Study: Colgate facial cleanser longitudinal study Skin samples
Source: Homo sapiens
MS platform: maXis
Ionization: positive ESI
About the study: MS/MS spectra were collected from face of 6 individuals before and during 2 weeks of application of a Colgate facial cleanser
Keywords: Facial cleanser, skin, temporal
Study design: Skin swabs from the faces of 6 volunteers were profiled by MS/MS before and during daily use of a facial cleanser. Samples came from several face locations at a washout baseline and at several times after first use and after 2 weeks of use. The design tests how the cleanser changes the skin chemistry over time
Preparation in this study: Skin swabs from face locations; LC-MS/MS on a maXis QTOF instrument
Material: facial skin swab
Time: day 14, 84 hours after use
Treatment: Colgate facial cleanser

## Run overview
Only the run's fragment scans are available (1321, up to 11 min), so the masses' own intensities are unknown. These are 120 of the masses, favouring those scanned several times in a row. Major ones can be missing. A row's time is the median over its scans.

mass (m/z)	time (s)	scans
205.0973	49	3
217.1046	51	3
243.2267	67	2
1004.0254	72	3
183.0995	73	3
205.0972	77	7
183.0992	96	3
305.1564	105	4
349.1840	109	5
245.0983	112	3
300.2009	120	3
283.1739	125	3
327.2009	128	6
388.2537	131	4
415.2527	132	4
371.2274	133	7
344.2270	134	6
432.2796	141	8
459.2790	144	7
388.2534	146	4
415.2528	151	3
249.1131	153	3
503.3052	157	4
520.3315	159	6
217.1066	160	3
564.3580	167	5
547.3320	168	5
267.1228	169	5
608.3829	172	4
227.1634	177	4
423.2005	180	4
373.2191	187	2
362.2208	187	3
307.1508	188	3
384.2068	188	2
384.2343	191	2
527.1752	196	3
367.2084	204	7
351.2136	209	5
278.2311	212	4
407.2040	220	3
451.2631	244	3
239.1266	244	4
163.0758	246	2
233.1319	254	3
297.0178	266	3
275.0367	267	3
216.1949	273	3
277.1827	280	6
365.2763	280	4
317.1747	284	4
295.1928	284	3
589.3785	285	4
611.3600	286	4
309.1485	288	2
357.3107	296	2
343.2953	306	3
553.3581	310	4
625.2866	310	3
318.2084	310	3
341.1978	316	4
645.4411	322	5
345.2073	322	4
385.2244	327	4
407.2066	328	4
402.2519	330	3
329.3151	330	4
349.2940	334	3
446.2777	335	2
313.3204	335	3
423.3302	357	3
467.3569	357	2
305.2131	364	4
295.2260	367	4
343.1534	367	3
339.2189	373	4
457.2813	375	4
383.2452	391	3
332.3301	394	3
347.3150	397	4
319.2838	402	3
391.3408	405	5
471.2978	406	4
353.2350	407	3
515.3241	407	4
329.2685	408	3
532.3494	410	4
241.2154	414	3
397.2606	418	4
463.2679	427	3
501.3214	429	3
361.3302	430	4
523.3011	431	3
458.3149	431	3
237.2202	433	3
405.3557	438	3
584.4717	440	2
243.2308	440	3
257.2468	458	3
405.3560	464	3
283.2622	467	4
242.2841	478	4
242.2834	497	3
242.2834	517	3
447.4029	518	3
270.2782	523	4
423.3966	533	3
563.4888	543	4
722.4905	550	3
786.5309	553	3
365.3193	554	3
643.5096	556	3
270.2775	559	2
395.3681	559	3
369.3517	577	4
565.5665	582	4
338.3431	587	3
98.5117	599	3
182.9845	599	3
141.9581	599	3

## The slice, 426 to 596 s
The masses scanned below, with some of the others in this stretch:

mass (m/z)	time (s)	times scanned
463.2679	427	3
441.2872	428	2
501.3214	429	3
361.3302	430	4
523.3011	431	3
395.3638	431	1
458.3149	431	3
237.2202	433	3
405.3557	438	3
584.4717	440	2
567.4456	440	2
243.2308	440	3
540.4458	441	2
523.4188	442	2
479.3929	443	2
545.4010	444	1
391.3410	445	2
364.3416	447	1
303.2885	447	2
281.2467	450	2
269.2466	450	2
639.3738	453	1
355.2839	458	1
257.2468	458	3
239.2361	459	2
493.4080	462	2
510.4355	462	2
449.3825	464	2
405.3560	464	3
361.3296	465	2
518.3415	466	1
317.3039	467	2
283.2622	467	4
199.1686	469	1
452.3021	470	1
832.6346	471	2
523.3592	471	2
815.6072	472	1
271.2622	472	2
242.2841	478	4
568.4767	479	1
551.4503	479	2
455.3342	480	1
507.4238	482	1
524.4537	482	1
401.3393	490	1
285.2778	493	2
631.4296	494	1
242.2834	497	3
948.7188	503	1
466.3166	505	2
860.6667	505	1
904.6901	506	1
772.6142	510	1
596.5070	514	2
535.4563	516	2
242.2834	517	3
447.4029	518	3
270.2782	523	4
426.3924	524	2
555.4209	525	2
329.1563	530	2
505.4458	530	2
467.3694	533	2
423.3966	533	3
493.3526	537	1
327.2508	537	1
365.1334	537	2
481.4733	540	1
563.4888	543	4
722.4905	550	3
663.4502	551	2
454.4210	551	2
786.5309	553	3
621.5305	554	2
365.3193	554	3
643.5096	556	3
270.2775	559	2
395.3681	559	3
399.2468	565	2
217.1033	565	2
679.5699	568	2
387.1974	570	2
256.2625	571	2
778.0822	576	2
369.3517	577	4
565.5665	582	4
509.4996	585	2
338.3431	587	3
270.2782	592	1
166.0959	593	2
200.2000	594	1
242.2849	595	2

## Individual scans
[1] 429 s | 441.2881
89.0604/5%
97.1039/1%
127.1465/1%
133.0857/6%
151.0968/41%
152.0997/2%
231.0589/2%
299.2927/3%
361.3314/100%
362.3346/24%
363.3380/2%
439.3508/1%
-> Precursor loses SO3 to 361.3314. [M+H]+ of C21H44O7S; a weak lead is 2-[2-(2-pentadecoxyethoxy)ethoxy]ethyl hydrogen sulfate, CCCCCCCCCCCCCCCOCCOCCOCCOS(=O)(=O)O or something close to it. Estimated probability 0.63. Class: Organic sulfuric acids and derivatives.

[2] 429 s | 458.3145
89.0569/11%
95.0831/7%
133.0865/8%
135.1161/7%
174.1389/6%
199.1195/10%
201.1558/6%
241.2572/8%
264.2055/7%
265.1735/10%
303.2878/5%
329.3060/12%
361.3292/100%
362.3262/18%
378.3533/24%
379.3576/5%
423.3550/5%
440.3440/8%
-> Elutes with scan 1, and together they fit one molecule, C21H44O7S, as [M+H]+ there and [M+NH4]+ here. [M+NH4]+ of C21H44O7S; a weak lead is 2-[2-(2-pentadecoxyethoxy)ethoxy]ethyl hydrogen sulfate, CCCCCCCCCCCCCCCOCCOCCOCCOS(=O)(=O)O or something close to it. Estimated probability 0.58. Class: Organic sulfuric acids and derivatives. A better scan would help confirm this.

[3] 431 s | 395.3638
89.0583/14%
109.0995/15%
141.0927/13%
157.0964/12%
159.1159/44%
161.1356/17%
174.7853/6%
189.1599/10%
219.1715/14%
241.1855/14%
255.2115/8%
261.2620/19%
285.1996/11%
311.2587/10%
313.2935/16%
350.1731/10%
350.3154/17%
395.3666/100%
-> The ion is C29H47+. A better scan would help confirm this. Much of the strong signal is not assigned to this ion.

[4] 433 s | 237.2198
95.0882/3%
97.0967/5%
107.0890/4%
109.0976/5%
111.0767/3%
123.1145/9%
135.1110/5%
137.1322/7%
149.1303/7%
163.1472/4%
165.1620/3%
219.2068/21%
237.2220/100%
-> Likely formula C16H28O ([M+H]+, ion C16H29O+).

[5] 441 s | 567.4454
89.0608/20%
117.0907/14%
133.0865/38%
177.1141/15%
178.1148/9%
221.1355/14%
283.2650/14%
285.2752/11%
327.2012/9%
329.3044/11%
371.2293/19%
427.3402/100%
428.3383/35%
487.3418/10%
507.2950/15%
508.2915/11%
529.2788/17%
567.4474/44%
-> The ion is C30H63O9+. A better scan would help confirm this.

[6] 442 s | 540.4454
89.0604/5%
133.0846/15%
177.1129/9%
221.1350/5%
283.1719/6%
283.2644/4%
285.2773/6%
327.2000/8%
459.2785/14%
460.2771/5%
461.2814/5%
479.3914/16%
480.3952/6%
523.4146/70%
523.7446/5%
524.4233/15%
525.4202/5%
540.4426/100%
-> Ion formula probably C28H62NO8+. This ion alone may not settle the call.

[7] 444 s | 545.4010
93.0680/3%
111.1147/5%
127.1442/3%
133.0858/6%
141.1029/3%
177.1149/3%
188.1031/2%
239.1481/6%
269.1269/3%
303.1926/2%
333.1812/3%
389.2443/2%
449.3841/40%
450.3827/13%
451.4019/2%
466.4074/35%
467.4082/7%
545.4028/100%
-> Ion formula probably C28H58NaO8+. This ion alone may not settle the call.

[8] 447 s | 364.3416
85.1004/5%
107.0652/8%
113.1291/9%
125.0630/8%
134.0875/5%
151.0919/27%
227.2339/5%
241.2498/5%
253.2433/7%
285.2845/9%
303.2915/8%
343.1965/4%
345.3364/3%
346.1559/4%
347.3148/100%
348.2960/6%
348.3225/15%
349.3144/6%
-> Precursor loses NH3 to 347.3148. Ion formula probably C20H46NO4+. This ion alone may not settle the call. Estimated probability 0.81.

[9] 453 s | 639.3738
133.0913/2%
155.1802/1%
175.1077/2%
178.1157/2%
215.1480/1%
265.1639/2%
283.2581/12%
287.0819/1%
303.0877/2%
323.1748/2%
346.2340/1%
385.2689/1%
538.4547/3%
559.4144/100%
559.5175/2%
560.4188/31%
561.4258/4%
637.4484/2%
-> Likely formula C29H60O11S ([M+Na]+, ion C29H60NaO11S+). Estimated probability 0.86. Class: Organic sulfuric acids and derivatives.
Possible structures for C29H60O11S [M+Na]+ (probability): 0.20 CCCCCCCCCCCCCCCOCCOCCOCCOCCOCCOCCOCCOS(=O)(=O)O (in silico); 0.80 other

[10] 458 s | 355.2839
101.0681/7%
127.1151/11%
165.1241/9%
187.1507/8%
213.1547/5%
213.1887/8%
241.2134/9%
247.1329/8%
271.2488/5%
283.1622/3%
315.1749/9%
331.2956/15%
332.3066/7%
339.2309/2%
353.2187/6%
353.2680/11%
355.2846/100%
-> Ion formula probably C21H39O4+. A better scan would help confirm this.

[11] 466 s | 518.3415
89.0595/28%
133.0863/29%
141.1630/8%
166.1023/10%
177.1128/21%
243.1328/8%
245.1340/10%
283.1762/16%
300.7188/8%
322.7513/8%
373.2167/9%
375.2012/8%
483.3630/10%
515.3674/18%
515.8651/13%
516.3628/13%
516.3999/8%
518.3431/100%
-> Small ions: 141.1630 C10H21+, 89.0595 C4H9O2+. Possible markers: 89.0595 (polyethylene glycol unit). No confident formula. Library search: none.

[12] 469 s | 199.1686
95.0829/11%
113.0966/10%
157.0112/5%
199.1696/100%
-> Likely formula C12H22O2 ([M+H]+, ion C12H23O2+).

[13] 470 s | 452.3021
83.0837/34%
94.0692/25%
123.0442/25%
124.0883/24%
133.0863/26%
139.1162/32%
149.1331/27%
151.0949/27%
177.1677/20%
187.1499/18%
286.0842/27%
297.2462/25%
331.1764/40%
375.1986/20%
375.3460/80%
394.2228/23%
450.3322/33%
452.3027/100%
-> Small ions: 149.1331 C11H17+. No confident formula. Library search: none.

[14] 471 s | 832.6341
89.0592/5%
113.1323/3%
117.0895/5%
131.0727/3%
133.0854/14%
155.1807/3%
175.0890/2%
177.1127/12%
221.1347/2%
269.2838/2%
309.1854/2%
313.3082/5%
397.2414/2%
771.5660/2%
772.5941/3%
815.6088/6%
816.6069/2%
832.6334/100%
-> Precursor loses NH3 to 815.6088. Ion formula probably C42H90NO14+. Estimated probability 0.82.

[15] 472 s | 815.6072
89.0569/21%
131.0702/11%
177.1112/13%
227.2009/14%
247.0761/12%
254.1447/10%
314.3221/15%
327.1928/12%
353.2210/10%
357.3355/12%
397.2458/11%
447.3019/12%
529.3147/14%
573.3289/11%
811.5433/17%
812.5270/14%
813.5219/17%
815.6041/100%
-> Ion formula probably C42H87O14+. This ion alone may not settle the call.

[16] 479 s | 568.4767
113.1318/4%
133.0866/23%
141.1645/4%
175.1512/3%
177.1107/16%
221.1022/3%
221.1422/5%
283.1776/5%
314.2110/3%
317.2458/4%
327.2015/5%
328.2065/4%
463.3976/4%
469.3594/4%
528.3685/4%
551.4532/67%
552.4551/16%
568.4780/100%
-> Precursor loses NH3 to 551.4532. [M+NH4]+ of C30H62O8; a weak lead is CCCCCCCCCCCCCCCCOCCOCCOCCOCCOCCOCCOCCO or something close to it. A better scan would help confirm this. Estimated probability 0.61.

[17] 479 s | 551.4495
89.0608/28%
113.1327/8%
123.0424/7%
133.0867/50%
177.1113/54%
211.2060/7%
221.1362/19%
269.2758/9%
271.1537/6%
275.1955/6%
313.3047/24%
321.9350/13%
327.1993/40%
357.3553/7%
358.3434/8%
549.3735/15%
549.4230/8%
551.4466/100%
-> Elutes with scan 16, and together they fit one molecule, C30H62O8, as [M+NH4]+ there and [M+H]+ here. That would make the ion C30H63O8+.
Possible structures for C30H62O8 [M+H]+ (probability): 0.38 CCCCCCCCCCCCCCCCOCCOCCOCCOCCOCCOCCOCCO; 0.03 CCCCCCCCCCOCCOCCOCCOCCOCCOCCOCCOCCCCCC; 0.59 other

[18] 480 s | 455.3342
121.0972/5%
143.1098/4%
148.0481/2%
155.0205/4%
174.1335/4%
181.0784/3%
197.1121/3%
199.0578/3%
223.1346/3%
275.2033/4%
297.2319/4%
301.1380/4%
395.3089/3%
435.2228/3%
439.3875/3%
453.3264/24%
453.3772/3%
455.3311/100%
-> Small ions: 174.1335 C6H16N5O+. No confident formula. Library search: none.

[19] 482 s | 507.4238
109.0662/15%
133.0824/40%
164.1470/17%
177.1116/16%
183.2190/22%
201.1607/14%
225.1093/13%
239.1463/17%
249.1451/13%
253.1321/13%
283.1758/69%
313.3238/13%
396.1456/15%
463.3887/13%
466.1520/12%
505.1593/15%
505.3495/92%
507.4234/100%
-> Ion formula probably C28H59O7+. Much of the strong signal is not assigned to this ion.

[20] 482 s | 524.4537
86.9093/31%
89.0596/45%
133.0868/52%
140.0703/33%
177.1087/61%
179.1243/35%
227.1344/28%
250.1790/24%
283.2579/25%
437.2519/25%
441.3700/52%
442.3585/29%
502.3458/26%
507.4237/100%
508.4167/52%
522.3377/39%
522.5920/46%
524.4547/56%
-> The ion is C28H62NO7+. A better scan would help confirm this.

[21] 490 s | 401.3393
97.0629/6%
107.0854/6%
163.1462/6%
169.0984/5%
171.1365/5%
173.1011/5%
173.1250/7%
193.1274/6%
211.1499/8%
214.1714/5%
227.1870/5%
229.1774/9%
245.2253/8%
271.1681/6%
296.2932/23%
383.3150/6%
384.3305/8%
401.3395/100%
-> The ion is C27H45O2+. A better scan would help confirm this.

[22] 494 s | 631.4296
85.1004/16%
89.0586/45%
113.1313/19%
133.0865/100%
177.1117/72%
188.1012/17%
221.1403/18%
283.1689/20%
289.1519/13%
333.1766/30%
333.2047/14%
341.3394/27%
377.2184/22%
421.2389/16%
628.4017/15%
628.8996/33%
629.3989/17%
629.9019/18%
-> Small ions: 113.1313 C8H17+, 89.0586 C4H9O2+, 85.1004 C6H13+. Possible markers: 89.0586 (polyethylene glycol unit). No confident formula. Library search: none.

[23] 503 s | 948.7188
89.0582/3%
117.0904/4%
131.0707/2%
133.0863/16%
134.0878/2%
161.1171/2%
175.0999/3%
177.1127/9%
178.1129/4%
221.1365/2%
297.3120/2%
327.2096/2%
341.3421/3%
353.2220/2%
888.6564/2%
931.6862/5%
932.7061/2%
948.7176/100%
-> Ion formula probably C48H102NO16+. Estimated probability 0.58.
Possible structures for C48H98O16 [M+NH4]+ (probability): 0.20 CCCCCCCCCCCCCCCCCCOCCOCCOCCOCCOCCOCCOCCOCCOCCOCCOCCOCCOCCOCCOCCO; 0.80 other

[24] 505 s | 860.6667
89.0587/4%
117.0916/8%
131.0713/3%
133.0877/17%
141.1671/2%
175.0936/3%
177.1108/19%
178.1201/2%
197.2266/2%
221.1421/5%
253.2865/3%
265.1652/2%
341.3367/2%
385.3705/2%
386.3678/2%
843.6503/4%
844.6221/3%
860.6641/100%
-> Ion formula probably C44H94NO14+. Estimated probability 0.65.

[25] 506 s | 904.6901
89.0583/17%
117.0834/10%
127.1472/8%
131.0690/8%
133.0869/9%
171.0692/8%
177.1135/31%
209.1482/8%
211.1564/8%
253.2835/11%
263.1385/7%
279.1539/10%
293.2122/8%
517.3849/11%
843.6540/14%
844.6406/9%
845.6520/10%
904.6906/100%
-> Small ions: 127.1472 C9H19+, 89.0583 C4H9O2+. Possible markers: 89.0583 (polyethylene glycol unit). No confident formula. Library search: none.

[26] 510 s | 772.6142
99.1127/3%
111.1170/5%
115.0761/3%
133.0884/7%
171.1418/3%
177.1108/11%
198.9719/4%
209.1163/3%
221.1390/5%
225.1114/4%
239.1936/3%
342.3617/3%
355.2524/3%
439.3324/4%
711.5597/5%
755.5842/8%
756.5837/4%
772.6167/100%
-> Precursor loses NH3 to 755.5842. Ion formula probably C40H86NO12+. Estimated probability 0.58.

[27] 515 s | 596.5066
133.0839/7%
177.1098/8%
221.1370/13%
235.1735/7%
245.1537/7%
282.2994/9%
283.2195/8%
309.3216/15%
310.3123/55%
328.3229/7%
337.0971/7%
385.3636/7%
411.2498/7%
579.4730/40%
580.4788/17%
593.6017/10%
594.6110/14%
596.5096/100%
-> Ion formula probably C32H70NO8+. A better scan would help confirm this.

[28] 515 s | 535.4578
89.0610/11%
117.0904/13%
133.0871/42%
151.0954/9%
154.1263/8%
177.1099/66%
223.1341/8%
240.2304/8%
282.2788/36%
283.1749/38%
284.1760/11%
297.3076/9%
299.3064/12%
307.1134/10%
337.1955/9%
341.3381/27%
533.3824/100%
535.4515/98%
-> Ion formula probably C30H63O7+.

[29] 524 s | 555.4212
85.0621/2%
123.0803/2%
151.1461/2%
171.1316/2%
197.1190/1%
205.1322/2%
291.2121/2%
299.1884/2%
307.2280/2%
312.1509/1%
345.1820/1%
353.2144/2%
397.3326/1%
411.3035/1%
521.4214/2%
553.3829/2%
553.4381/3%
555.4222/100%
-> Ion formula probably C30H60NaO7+. This ion alone may not settle the call.

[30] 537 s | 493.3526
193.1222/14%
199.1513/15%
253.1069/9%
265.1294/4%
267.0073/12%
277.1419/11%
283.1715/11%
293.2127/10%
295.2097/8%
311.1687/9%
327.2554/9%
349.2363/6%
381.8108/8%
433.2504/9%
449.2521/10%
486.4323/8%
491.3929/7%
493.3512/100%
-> Ion formula probably C27H50NaO6+. A better scan would help confirm this.

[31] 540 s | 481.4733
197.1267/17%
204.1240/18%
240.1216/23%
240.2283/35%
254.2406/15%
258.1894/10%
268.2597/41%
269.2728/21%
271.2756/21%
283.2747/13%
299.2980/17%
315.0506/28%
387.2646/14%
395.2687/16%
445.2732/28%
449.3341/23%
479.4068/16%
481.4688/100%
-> Ion formula probably C30H61N2O2+. A better scan would help confirm this.

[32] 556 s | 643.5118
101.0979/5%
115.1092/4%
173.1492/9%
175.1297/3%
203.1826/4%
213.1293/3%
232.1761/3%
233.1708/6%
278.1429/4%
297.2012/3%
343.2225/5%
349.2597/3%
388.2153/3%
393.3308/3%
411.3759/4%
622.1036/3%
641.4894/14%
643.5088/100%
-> Ion formula probably C35H72NaO8+. This ion alone may not settle the call.

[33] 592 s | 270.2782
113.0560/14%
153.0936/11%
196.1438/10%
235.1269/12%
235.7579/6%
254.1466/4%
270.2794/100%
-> Ion formula probably C17H36NO+. A better scan would help confirm this.

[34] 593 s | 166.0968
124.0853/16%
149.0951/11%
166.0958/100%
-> Precursor loses C2H2O to 124.0853. Ion formula probably C8H12N3O+. A better scan would help confirm this.

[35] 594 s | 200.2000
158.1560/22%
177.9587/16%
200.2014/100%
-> The ion is C12H26NO+. A better scan would help confirm this.

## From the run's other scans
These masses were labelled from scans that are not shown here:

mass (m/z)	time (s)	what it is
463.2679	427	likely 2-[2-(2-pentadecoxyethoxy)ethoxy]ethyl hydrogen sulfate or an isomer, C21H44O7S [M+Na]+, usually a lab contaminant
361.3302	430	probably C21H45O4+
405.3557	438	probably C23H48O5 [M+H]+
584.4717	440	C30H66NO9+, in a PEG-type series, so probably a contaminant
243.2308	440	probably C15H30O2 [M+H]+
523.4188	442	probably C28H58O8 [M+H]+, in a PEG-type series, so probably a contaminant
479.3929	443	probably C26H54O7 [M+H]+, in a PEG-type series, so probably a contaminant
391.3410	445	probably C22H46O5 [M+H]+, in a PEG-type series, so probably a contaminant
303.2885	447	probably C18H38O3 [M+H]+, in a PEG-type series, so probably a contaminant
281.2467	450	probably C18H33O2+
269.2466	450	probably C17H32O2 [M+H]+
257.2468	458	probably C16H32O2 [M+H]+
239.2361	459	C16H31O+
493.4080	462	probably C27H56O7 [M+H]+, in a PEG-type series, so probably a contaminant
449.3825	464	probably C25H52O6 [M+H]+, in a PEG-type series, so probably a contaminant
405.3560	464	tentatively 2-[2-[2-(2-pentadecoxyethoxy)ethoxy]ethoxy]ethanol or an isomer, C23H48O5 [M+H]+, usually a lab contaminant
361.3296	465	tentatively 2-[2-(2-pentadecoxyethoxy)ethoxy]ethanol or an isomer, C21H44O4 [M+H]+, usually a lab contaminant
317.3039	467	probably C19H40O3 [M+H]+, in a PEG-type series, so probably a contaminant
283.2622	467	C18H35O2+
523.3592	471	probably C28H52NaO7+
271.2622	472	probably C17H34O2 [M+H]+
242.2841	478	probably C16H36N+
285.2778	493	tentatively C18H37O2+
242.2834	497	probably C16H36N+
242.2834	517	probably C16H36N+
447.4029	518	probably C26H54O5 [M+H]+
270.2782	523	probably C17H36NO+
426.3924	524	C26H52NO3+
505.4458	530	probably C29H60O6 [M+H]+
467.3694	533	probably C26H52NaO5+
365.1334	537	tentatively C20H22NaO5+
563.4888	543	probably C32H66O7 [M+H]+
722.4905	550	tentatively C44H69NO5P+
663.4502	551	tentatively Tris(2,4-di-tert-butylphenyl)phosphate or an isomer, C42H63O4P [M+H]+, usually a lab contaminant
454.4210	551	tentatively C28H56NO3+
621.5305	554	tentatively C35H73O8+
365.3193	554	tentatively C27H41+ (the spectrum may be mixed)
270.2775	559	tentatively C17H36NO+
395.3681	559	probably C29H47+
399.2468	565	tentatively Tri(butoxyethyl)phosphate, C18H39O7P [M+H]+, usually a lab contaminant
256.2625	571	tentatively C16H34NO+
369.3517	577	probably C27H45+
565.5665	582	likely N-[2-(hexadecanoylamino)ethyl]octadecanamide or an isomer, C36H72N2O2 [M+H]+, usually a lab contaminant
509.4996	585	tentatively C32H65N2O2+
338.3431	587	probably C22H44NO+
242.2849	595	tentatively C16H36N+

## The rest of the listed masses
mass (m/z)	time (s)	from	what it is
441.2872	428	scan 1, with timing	probably [M+H]+ of the molecule that gives 463.2679 (C21H44O7S), usually a lab contaminant
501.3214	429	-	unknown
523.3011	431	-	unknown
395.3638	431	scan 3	probably C29H47+ (the spectrum may be mixed)
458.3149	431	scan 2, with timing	probably [M+NH4]+ of the molecule that gives 463.2679 (C21H44O7S), usually a lab contaminant
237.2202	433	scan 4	probably C16H28O [M+H]+
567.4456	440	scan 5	probably C30H63O9+, in a PEG-type series, so probably a contaminant
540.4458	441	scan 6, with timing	probably [M+NH4]+ of the molecule that gives 523.4188 (C28H58O8), in a PEG-type series, so probably a contaminant
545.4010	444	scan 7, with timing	probably [M+Na]+ of the molecule that gives 523.4188 (C28H58O8), in a PEG-type series, so probably a contaminant
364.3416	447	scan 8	tentatively C20H46NO4+
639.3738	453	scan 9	probably C29H60O11S [M+Na]+
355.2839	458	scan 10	tentatively C21H39O4+
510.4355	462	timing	probably [M+NH4]+ of the molecule that gives 493.4080 (C27H56O7), in a PEG-type series, so probably a contaminant
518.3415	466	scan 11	unknown
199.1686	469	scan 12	probably C12H22O2 [M+H]+
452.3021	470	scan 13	unknown
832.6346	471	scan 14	tentatively C42H90NO14+
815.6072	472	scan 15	tentatively C42H87O14+
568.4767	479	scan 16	tentatively CCCCCCCCCCCCCCCCOCCOCCOCCOCCOCCOCCOCCO or an isomer, C30H62O8 [M+NH4]+, usually a lab contaminant
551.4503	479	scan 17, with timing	probably [M+H]+ of the molecule that gives 568.4767 (tentatively CCCCCCCCCCCCCCCCOCCOCCOCCOCCOCCOCCOCCO or an isomer), usually a lab contaminant
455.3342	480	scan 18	unknown
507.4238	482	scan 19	tentatively C28H59O7+ (the spectrum may be mixed)
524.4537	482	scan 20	probably C28H62NO7+
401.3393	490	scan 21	probably C27H45O2+
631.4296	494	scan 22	unknown
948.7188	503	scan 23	tentatively C48H102NO16+
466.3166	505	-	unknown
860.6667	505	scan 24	tentatively C44H94NO14+
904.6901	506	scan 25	unknown
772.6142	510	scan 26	tentatively C40H86NO12+
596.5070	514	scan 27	tentatively C32H70NO8+
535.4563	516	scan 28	tentatively C30H63O7+
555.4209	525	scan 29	tentatively C30H60NaO7+
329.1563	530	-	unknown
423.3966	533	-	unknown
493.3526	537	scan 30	tentatively C27H50NaO6+
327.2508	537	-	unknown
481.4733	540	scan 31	tentatively C30H61N2O2+
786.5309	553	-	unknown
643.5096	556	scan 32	tentatively C35H72NaO8+
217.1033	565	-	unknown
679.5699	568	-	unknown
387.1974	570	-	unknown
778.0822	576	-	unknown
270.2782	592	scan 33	tentatively C17H36NO+
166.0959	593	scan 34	tentatively C8H12N3O+
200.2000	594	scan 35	probably C12H26NO+

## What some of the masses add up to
- At 427 s, 3 masses probably come from one molecule, likely 2-[2-(2-pentadecoxyethoxy)ethoxy]ethyl hydrogen sulfate or an isomer (C21H44O7S), usually a lab contaminant: 463.2679 [M+Na]+, 441.2872 [M+H]+ and 458.3149 [M+NH4]+.
- At 442 s, 3 masses probably come from one molecule, C28H58O8, in a PEG-type series, so probably a contaminant: 523.4188 [M+H]+, 545.4010 [M+Na]+ and 540.4458 [M+NH4]+.
- At 462 s, 2 masses probably come from one molecule, C27H56O7, in a PEG-type series, so probably a contaminant: 493.4080 [M+H]+ and 510.4355 [M+NH4]+.
- At 479 s, 2 masses probably come from one molecule, tentatively CCCCCCCCCCCCCCCCOCCOCCOCCOCCOCCOCCOCCO or an isomer (C30H62O8), usually a lab contaminant: 568.4767 [M+NH4]+ and 551.4503 [M+H]+.